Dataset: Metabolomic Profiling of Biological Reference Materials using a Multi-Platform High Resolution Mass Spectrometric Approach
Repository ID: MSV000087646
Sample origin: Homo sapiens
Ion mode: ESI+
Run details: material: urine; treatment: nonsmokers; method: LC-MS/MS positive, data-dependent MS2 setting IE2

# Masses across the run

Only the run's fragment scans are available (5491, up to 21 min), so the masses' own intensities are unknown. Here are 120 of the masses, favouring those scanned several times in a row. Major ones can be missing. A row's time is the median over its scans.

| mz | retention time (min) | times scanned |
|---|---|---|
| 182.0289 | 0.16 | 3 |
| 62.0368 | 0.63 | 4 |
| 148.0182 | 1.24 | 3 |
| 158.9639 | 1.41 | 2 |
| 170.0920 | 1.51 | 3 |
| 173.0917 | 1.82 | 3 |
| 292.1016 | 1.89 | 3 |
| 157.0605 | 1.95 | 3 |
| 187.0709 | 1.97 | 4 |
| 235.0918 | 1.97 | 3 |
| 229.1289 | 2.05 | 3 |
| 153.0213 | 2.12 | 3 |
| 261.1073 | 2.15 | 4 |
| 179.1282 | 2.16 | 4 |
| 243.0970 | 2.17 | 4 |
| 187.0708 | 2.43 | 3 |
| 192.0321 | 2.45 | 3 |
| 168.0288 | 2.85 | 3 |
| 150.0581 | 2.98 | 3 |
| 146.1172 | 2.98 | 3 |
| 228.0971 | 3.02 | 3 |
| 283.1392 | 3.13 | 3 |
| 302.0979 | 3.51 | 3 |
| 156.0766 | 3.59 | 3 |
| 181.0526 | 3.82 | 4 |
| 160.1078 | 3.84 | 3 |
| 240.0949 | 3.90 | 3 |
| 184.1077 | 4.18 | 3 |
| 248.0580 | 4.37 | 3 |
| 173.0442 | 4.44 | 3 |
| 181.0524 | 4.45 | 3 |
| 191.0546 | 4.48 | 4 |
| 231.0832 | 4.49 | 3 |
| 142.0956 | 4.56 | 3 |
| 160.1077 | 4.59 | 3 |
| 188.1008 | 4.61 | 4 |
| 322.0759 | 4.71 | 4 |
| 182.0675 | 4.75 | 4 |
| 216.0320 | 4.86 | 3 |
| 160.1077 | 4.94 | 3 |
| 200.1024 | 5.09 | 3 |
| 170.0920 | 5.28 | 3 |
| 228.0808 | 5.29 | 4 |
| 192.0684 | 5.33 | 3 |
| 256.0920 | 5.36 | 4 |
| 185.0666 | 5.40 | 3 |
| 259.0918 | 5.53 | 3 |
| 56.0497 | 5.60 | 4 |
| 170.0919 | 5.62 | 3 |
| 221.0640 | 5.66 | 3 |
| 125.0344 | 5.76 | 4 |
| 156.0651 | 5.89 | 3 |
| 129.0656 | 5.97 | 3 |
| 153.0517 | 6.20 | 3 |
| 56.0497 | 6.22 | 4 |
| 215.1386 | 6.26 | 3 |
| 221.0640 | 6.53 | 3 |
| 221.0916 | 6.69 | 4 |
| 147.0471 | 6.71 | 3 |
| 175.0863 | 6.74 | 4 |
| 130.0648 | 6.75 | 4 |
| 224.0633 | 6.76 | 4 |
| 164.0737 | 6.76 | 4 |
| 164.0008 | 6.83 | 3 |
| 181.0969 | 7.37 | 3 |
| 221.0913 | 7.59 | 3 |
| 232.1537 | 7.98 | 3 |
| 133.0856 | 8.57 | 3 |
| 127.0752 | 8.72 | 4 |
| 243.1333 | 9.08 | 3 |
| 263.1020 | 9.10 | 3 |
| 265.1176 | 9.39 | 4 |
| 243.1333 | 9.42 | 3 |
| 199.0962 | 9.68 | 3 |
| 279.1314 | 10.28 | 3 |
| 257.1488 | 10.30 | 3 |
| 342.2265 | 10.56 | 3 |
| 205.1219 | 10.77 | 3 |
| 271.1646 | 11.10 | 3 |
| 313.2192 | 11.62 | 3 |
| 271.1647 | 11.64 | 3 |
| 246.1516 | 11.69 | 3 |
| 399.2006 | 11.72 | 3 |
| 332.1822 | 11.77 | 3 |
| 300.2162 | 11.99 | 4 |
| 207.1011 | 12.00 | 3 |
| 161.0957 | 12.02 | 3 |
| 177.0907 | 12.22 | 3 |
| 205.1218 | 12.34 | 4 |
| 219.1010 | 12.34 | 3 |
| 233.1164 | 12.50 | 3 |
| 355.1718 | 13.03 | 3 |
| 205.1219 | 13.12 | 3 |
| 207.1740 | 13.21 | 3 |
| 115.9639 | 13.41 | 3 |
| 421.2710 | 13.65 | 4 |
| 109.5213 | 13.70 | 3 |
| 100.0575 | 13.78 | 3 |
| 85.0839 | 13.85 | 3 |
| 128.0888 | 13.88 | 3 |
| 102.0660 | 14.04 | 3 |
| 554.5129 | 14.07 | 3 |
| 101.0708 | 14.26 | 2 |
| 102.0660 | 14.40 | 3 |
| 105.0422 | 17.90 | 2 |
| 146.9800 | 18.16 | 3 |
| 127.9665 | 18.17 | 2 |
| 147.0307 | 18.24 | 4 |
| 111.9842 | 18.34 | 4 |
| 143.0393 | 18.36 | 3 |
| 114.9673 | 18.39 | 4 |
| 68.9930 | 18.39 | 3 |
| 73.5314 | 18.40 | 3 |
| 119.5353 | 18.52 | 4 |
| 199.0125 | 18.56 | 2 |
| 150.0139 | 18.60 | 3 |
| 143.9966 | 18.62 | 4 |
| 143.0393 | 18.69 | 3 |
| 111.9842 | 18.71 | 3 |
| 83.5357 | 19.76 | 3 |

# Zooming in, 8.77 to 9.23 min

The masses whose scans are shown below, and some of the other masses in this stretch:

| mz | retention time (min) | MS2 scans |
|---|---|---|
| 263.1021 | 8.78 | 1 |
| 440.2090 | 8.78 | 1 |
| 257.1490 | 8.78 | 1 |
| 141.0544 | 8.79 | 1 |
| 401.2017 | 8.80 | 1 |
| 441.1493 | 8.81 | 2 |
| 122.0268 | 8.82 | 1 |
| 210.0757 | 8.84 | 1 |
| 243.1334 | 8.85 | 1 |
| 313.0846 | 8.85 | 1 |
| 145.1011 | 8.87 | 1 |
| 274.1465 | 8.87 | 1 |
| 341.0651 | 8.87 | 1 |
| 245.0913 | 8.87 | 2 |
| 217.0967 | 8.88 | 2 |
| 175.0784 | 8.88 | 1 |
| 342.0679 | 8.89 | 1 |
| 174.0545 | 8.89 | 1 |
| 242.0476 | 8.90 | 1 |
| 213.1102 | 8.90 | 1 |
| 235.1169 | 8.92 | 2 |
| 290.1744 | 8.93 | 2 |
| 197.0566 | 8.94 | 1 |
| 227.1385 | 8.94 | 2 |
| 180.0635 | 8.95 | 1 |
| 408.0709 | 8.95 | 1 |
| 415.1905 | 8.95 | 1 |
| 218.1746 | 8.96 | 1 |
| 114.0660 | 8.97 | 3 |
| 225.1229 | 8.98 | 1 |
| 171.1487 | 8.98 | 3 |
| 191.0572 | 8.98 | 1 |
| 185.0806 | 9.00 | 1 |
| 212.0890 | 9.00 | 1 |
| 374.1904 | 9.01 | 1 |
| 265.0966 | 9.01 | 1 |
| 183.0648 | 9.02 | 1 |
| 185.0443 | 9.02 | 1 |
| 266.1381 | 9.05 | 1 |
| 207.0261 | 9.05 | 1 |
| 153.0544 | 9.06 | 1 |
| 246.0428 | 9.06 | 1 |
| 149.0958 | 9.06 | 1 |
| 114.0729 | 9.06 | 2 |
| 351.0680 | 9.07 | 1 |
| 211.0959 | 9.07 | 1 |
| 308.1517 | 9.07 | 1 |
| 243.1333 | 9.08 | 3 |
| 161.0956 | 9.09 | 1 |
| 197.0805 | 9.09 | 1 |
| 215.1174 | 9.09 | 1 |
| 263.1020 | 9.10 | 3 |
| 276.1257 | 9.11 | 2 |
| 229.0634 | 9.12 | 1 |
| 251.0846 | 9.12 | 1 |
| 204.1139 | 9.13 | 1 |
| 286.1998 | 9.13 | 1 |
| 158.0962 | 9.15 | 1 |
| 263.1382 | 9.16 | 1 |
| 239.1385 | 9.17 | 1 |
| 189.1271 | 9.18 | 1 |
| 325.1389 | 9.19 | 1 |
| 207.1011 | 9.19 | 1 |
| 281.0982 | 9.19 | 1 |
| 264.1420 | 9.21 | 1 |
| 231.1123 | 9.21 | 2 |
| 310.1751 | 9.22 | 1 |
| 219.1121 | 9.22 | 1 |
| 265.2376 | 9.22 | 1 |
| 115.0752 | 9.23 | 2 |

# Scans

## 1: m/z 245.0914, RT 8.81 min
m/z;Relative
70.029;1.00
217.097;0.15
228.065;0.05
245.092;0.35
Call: The ion is C13H13N2O3+.
Annotated peaks:
  70.029: C3H4NO+
  217.097: C12H13N2O2+ (CO lost)
  228.065: C13H10NO3+ (NH3 lost)
  245.092: precursor

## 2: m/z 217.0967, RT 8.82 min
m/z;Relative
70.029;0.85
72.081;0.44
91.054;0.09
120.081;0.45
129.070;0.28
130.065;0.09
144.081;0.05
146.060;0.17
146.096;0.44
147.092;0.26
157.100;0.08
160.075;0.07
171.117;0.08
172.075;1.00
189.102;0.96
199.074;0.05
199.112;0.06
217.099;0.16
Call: The ion is C12H13N2O2+.
Annotated peaks:
  70.029: C3H4NO+
  91.054: C7H7+
  120.081: C8H10N+ (C4H3NO2 lost)
  129.070: C10H9+ (C2H4N2O2 lost)
  130.065: C9H8N+ (C3H5NO2 lost)
  144.081: C10H10N+ (C2H3NO2 lost)
  146.060: C9H8NO+ (C3H5NO lost)
  146.096: C10H12N+ (C2HNO2 lost)
  147.092: C9H11N2+ (C3H2O2 lost)
  160.075: C10H10NO+ (C2H3NO lost)
  172.075: C11H10NO+ (CH3NO lost)
  189.102: C11H13N2O+ (CO lost)
  217.099: precursor

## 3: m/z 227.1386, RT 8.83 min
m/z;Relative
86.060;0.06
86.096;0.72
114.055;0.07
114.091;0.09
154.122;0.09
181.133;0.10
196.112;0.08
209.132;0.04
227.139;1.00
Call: Likely formula C11H18N2O3 ([M+H]+, ion C11H19N2O3+).
Annotated peaks:
  86.060: C4H8NO+
  86.096: C5H12N+
  114.055: C5H8NO2+
  114.091: C6H12NO+
  154.122: C9H16NO+ (C2H3NO2 lost)
  181.133: C10H17N2O+ (CH2O2 lost)
  227.139: precursor
Candidates for C11H18N2O3 [M+H]+, with the chance of each:
  CC(C)CC1NC(=O)C2C(O)CCN2C1=O (0.07)
  cyclo(L-Leu-L-4-Hyp), CC(C)CC1NC(=O)C2CC(O)CN2C1=O (0.06)
  CC(C)CC1N=C(O)C2CCC(O)N2C1=O (0.04)
  none of these (0.83)

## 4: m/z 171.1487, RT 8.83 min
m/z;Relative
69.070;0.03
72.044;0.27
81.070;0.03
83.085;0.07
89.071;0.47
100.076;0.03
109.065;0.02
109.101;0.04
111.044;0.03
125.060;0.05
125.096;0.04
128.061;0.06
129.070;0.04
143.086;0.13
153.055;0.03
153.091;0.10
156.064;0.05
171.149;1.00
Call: Likely formula C9H18N2O ([M+H]+, ion C9H19N2O+). A better scan would help confirm this.
Annotated peaks:
  69.070: C5H9+
  72.044: C3H6NO+ (C6H13N lost)
  81.070: C6H9+ (C3H10N2O lost)
  83.085: C6H11+ (C3H8N2O lost)
  89.071: C3H9N2O+ (C6H10 lost)
  100.076: C5H10NO+ (C4H9N lost)
  109.101: C8H13+ (CH6N2O lost)
  125.096: C8H13O+ (CH6N2 lost)
  171.149: precursor
Candidates for C9H18N2O [M+H]+, with the chance of each:
  3-Cyclohexyl-1,1-dimethylurea, CN(C)C(=O)NC1CCCCC1 (0.13)
  none of these (0.87)

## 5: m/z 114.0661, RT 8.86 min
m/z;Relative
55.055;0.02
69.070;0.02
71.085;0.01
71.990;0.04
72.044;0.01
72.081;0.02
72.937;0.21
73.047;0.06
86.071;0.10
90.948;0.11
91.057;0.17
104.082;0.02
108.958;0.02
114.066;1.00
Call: Best ion formula, uncertain: C4H8N3O+. The call may need more than this one scan.

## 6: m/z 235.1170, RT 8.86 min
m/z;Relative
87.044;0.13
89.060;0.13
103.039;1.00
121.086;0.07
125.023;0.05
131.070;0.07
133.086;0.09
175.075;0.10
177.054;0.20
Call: The ion is C10H19O6+.
Annotated peaks:
  87.044: C4H7O2+
  89.060: C4H9O2+
  103.039: C4H7O3+
  121.086: C5H13O3+
  125.023: C6H5O3+
  131.070: C6H11O3+
  133.086: C6H13O3+
Candidates, with the chance of each:
  O=C1COCCOCCOCCOCCO1 as [M+H]+ (in silico) (0.12)
  O=C(CO)OCCOCCOCCOCCO as [M+H-H2O]+ (0.05)
  none of these (0.83)

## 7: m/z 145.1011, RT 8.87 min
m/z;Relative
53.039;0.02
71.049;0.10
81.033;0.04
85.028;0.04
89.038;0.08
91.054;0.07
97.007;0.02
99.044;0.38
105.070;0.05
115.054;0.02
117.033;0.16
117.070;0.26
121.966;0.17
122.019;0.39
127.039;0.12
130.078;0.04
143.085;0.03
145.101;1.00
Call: Best ion formula, uncertain: C11H13+.

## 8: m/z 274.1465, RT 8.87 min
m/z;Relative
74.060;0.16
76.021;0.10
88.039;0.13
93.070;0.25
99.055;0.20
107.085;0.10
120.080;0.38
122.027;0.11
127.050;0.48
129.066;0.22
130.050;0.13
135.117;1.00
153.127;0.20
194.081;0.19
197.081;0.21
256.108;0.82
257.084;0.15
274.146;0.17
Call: Low-mass fragments fit 153.127 C10H17O+, 135.117 C10H15+, 130.050 C5H8NO3+, 107.085 C8H11+, 93.070 C7H9+, 88.039 C3H6NO2+, 74.060 C3H8NO+.

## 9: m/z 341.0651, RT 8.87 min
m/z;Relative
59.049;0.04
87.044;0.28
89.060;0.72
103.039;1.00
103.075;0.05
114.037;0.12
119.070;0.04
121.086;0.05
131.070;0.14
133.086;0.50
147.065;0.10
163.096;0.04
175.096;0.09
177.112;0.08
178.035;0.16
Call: Low-mass fragments fit 147.065 C6H11O4+, 133.086 C6H13O3+, 131.070 C6H11O3+, 121.086 C5H13O3+, 103.039 C4H7O3+, 89.060 C4H9O2+, 87.044 C4H7O2+. Formula candidates: C10H17N2O9S+ 0.10.

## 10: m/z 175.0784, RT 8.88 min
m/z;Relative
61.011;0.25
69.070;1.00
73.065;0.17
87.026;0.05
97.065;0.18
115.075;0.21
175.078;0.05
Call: The ion is C8H15O2S+.
Annotated peaks:
  61.011: C2H5S+
  69.070: C5H9+
  73.065: C4H9O+
  87.026: C4H7S+ (C4H8O2 lost)
  97.065: C6H9O+ (C2H6OS lost)
  115.075: C6H11O2+ (C2H4S lost)
  175.078: precursor

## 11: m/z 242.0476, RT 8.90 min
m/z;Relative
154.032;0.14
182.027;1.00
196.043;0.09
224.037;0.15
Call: Likely formula C10H11NO4S ([M+H]+, ion C10H12NO4S+).
Annotated peaks:
  154.032: C7H8NOS+ (C3H4O3 lost)
  182.027: C8H8NO2S+ (C2H4O2 lost)
  196.043: C9H10NO2S+ (CH2O2 lost)
  224.037: C10H10NO3S+ (H2O lost)
Candidates for C10H11NO4S [M+H]+, with the chance of each:
  2-(5-acetamido-2-hydroxyphenyl)sulfanylacetic acid, CC(=O)Nc1ccc(O)c(SCC(=O)O)c1 (0.50)
  none of these (0.50)

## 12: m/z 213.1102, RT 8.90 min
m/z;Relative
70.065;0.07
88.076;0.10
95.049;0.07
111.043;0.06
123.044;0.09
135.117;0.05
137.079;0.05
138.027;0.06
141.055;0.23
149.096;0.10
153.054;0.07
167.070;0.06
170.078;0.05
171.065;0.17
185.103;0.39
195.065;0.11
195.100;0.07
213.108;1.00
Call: Precursor loses H2O to 195.100. Low-mass fragments fit 167.070 C9H11O3+, 153.054 C8H9O3+, 141.055 C7H9O3+, 135.117 C10H15+, 123.044 C7H7O2+, 95.049 C6H7O+, 88.076 C4H10NO+, 70.065 C4H8N+.

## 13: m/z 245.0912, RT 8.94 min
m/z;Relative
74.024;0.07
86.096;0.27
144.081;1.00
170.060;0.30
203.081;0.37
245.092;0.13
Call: The ion is C13H13N2O3+.
Annotated peaks:
  74.024: C2H4NO2+
  144.081: C10H10N+
  170.060: C11H8NO+ (C2H5NO2 lost)
  203.081: C11H11N2O2+ (C2H2O lost)
  245.092: precursor

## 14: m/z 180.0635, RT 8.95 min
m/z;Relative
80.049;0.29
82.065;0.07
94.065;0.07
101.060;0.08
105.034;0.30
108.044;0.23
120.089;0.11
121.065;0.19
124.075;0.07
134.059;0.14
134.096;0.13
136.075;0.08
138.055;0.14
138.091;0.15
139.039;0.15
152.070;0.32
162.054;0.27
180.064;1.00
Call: Precursor loses H2O to 162.054, CO2 to 136.075. Low-mass fragments fit 152.070 C8H10NO2+, 124.075 C7H10NO+, 121.065 C8H9O+, 108.044 C6H6NO+, 94.065 C6H8N+, 82.065 C5H8N+, 80.049 C5H6N+.

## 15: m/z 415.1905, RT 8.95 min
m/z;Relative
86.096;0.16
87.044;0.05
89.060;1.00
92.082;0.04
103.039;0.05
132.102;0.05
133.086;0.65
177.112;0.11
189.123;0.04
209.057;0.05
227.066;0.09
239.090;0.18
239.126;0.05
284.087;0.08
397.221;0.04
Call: Low-mass fragments fit 133.086 C6H13O3+, 132.102 C6H14NO2+, 103.039 C4H7O3+, 89.060 C4H9O2+, 86.096 C5H12N+.

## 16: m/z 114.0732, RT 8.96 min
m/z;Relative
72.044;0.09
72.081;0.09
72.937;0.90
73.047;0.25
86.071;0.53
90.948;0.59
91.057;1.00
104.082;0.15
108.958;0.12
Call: Unassigned.

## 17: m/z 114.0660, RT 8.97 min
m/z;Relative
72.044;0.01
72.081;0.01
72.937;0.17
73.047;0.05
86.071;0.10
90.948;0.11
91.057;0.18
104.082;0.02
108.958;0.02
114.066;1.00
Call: Best ion formula, uncertain: C4H8N3O+. The call may need more than this one scan.

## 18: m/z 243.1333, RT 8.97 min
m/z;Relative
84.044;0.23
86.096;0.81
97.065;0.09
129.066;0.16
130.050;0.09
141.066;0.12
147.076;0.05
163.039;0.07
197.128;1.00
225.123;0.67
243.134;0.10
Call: Likely formula C11H18N2O4 ([M+H]+, ion C11H19N2O4+).
Annotated peaks:
  84.044: C4H6NO+
  86.096: C5H12N+
  97.065: C6H9O+
  129.066: C5H9N2O2+
  130.050: C5H8NO3+
  141.066: C6H9N2O2+
  147.076: C5H11N2O3+ (C6H8O lost)
  197.128: C10H17N2O2+ (CH2O2 lost)
  225.123: C11H17N2O3+ (H2O lost)
  243.134: precursor
Candidates for C11H18N2O4 [M+H]+, with the chance of each:
  3-(5-butan-2-yl-3,6-dioxopiperazin-2-yl)propanoic acid, CCC(C)C1NC(=O)C(CCC(=O)O)NC1=O (0.06)
  PyroglutamylIsoleucine, CCC(C)C(NC(=O)C1CCC(=O)N1)C(=O)O (0.06)
  Pyroglutamylleucine, CC(C)CC(NC(=O)C1CCC(=O)N1)C(=O)O (0.05)
  none of these (0.83)

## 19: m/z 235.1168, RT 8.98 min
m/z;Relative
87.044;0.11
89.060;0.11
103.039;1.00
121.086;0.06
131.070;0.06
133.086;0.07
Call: Likely formula C10H18O6 ([M+H]+, ion C10H19O6+).
Annotated peaks:
  87.044: C4H7O2+
  89.060: C4H9O2+
  103.039: C4H7O3+
  121.086: C5H13O3+
  131.070: C6H11O3+
  133.086: C6H13O3+
Candidates, with the chance of each:
  O=C1COCCOCCOCCOCCO1 as [M+H]+ (in silico) (0.12)
  O=C(CO)OCCOCCOCCOCCO as [M+H-H2O]+ (0.05)
  none of these (0.83)

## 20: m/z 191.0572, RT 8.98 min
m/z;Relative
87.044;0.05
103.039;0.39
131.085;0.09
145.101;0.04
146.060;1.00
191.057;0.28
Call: Unknown.

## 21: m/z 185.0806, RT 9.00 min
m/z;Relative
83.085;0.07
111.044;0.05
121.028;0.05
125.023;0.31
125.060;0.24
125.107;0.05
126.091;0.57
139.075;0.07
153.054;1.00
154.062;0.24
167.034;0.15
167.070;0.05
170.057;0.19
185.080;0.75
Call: Likely formula C9H12O4 ([M+H]+, ion C9H13O4+).
Annotated peaks:
  83.085: C6H11+
  111.044: C6H7O2+ (C3H6O2 lost)
  121.028: C7H5O2+
  125.023: C6H5O3+ (C3H8O lost)
  125.060: C7H9O2+ (C2H4O2 lost)
  139.075: C8H11O2+ (CH2O2 lost)
  153.054: C8H9O3+ (CH4O lost)
  154.062: C8H10O3+•
  167.070: C9H11O3+ (H2O lost)
  170.057: C8H10O4+•
  185.080: precursor
Candidates for C9H12O4 [M+H]+, with the chance of each:
  2,4,5-trimethoxyphenol, COc1cc(OC)c(OC)cc1O (0.19)
  3,4,5-Trimethoxyphenol, COc1cc(O)cc(OC)c1OC (0.08)
  none of these (0.73)

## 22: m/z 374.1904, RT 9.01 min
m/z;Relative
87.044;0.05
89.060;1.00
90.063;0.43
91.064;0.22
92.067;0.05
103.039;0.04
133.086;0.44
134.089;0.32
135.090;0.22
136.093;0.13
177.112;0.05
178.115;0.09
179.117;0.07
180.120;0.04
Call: Low-mass fragments fit 133.086 C6H13O3+, 89.060 C4H9O2+.

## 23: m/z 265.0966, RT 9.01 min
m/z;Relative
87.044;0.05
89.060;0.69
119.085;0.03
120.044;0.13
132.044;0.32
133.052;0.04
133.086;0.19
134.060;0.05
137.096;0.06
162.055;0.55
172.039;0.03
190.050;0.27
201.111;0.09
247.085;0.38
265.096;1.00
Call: Best ion formula, uncertain: C16H13N2O2+. This ion alone may not settle the call.

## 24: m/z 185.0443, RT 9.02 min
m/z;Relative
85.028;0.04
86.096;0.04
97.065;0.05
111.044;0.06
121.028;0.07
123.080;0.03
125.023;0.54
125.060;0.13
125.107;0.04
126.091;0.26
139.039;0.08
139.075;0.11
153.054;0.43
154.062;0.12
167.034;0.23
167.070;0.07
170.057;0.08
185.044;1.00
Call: The ion is C8H9O5+.
Annotated peaks:
  85.028: C4H5O2+
  97.065: C6H9O+ (C2O4 lost)
  111.044: C6H7O2+ (C2H2O3 lost)
  121.028: C7H5O2+ (CH2O2 + H2O lost)
  125.023: C6H5O3+ (C2H4O2 lost)
  139.039: C7H7O3+ (CH2O2 lost)
  167.034: C8H7O4+ (H2O lost)
  185.044: precursor

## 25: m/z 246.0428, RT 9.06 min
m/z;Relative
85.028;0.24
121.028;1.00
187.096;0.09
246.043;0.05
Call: Best ion formula, uncertain: C9H12NO5S+.
Annotated peaks:
  85.028: C4H5O2+
  121.028: C7H5O2+
  246.043: precursor

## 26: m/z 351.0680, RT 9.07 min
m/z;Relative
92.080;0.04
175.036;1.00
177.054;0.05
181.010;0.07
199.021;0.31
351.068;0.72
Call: Likely formula C14H16O9 ([M+Na]+, ion C14H16NaO9+).
Annotated peaks:
  175.036: C8H8NaO3+
  177.054: C10H9O3+
  181.010: C6H6NaO5+
  199.021: C6H8NaO6+
  351.068: precursor
Candidates for C14H16O9 [M+Na]+, with the chance of each:
  O=C(O)Cc1cccc(OC2OC(C(=O)O)C(O)C(O)C2O)c1 (0.05)
  CC(=O)c1ccc(OC2OC(C(=O)O)C(O)C(O)C2O)cc1O (0.05)
  O=C(O)Cc1ccc(OC2OC(C(=O)O)C(O)C(O)C2O)cc1 (0.04)
  none of these (0.86)

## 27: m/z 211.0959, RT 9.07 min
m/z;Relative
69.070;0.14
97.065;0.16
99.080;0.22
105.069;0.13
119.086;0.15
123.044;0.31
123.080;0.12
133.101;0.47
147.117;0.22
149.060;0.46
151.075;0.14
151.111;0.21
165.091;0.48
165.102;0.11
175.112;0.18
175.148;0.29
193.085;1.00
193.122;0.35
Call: Likely formula C11H14O4 ([M+H]+, ion C11H15O4+).
Annotated peaks:
  69.070: C5H9+
  97.065: C6H9O+
  99.080: C6H11O+
  105.069: C8H9+
  119.086: C9H11+ (C2H4O4 lost)
  123.044: C7H7O2+ (C4H8O2 lost)
  123.080: C8H11O+ (C3H4O3 lost)
  133.101: C10H13+ (CH2O4 lost)
  149.060: C9H9O2+ (C2H6O2 lost)
  151.075: C9H11O2+ (C2H4O2 lost)
  165.091: C10H13O2+ (CH2O2 lost)
  193.085: C11H13O3+ (H2O lost)

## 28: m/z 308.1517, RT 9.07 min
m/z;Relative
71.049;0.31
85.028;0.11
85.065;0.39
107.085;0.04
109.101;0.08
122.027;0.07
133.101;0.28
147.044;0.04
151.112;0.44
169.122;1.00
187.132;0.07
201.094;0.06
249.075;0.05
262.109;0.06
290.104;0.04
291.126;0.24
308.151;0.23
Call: The ion is C13H26NO5S+.
Annotated peaks:
  71.049: C4H7O+
  85.028: C4H5O2+
  85.065: C5H9O+
  107.085: C8H11+
  109.101: C8H13+
  122.027: C3H8NO2S+
  133.101: C10H13+
  147.044: C9H7O2+
  151.112: C10H15O+
  169.122: C10H17O2+
  187.132: C10H19O3+
  201.094: C10H17O2S+
  291.126: C13H23O5S+ (NH3 lost)
  308.151: precursor

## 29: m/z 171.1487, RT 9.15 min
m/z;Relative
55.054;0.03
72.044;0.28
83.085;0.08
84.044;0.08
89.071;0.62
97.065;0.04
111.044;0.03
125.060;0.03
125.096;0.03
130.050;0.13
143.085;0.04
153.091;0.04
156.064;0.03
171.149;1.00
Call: Likely formula C9H18N2O ([M+H]+, ion C9H19N2O+).
Annotated peaks:
  55.054: C4H7+
  72.044: C3H6NO+ (C6H13N lost)
  83.085: C6H11+ (C3H8N2O lost)
  84.044: C4H6NO+ (C5H13N lost)
  89.071: C3H9N2O+ (C6H10 lost)
  97.065: C6H9O+ (C3H10N2 lost)
  125.096: C8H13O+ (CH6N2 lost)
  171.149: precursor
Candidates for C9H18N2O [M+H]+, with the chance of each:
  3-Cyclohexyl-1,1-dimethylurea, CN(C)C(=O)NC1CCCCC1 (0.11)
  none of these (0.89)

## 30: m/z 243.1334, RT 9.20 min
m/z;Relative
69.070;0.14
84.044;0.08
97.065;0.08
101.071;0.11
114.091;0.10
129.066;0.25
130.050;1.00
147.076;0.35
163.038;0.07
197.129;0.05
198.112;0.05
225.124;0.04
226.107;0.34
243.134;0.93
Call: Likely formula C11H18N2O4 ([M+H]+, ion C11H19N2O4+).
Annotated peaks:
  69.070: C5H9+
  84.044: C4H6NO+
  97.065: C6H9O+
  101.071: C4H9N2O+
  114.091: C6H12NO+
  129.066: C5H9N2O2+
  130.050: C5H8NO3+
  147.076: C5H11N2O3+ (C6H8O lost)
  197.129: C10H17N2O2+ (CH2O2 lost)
  198.112: C10H16NO3+ (CH3NO lost)
  225.124: C11H17N2O3+ (H2O lost)
  226.107: C11H16NO4+ (NH3 lost)
  243.134: precursor

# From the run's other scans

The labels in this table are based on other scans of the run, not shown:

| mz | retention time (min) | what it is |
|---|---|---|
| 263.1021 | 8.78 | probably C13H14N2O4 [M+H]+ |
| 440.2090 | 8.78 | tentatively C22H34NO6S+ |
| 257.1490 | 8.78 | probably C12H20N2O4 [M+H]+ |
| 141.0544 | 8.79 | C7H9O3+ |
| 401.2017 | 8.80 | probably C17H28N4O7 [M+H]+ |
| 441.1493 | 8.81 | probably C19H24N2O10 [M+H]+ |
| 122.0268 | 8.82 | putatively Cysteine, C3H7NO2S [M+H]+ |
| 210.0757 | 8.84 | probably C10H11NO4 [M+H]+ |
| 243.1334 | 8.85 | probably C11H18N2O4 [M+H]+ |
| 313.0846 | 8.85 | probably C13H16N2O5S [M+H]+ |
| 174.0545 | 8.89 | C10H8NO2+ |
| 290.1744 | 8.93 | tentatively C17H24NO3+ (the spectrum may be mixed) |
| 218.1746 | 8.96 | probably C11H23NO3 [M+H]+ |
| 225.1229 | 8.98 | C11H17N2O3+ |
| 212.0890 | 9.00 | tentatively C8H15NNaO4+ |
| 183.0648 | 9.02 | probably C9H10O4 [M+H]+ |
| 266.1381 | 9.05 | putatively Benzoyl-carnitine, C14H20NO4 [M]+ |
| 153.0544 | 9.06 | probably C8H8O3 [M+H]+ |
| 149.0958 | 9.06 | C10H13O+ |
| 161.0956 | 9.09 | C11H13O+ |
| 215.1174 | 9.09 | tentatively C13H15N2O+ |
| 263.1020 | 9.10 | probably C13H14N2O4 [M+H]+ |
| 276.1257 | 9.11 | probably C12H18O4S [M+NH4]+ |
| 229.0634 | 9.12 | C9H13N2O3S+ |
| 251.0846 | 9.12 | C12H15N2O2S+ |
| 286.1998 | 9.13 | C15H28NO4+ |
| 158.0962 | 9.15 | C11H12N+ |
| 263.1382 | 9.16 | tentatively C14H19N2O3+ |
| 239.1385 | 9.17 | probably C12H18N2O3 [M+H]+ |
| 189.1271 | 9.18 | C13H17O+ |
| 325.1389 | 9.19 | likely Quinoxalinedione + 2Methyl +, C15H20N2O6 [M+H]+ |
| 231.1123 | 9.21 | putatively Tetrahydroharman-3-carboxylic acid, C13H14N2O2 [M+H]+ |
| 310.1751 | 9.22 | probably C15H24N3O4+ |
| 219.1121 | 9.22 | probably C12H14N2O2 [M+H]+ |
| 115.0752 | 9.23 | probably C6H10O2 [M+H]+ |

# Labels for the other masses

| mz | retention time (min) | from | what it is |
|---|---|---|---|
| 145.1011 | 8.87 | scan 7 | tentatively C11H13+ |
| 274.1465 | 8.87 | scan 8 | unlabelled |
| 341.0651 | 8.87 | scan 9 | unlabelled |
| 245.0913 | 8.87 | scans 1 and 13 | C13H13N2O3+ |
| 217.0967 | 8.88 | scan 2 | C12H13N2O2+ |
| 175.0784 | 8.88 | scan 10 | C8H15O2S+ |
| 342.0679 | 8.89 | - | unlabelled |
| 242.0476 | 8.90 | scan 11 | probably C10H11NO4S [M+H]+ |
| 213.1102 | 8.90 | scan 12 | unlabelled |
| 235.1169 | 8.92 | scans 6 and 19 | probably C10H18O6 [M+H]+ |
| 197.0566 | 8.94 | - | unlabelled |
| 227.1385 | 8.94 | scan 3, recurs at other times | probably C11H18N2O3 [M+H]+ (perhaps background, or a peak's tail) |
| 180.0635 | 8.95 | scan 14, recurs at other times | unlabelled (perhaps background, or a peak's tail) |
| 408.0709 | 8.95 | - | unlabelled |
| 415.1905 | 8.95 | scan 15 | unlabelled |
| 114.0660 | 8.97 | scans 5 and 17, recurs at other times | tentatively C4H8N3O+ (perhaps background, or a peak's tail) |
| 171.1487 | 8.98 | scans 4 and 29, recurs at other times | probably C9H18N2O [M+H]+ (perhaps background, or a peak's tail) |
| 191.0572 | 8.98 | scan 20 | unlabelled |
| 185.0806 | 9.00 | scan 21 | probably C9H12O4 [M+H]+ |
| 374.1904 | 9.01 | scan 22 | unlabelled |
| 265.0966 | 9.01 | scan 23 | tentatively C16H13N2O2+ |
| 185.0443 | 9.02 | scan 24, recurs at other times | C8H9O5+ (perhaps background, or a peak's tail) |
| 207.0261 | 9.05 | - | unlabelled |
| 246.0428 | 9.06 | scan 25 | tentatively C9H12NO5S+ |
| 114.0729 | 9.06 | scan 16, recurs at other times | unlabelled (perhaps background, or a peak's tail) |
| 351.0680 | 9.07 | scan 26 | probably C14H16O9 [M+Na]+ |
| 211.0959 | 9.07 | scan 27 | probably C11H14O4 [M+H]+ |
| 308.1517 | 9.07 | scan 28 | C13H26NO5S+ |
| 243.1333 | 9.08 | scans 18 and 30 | probably C11H18N2O4 [M+H]+ |
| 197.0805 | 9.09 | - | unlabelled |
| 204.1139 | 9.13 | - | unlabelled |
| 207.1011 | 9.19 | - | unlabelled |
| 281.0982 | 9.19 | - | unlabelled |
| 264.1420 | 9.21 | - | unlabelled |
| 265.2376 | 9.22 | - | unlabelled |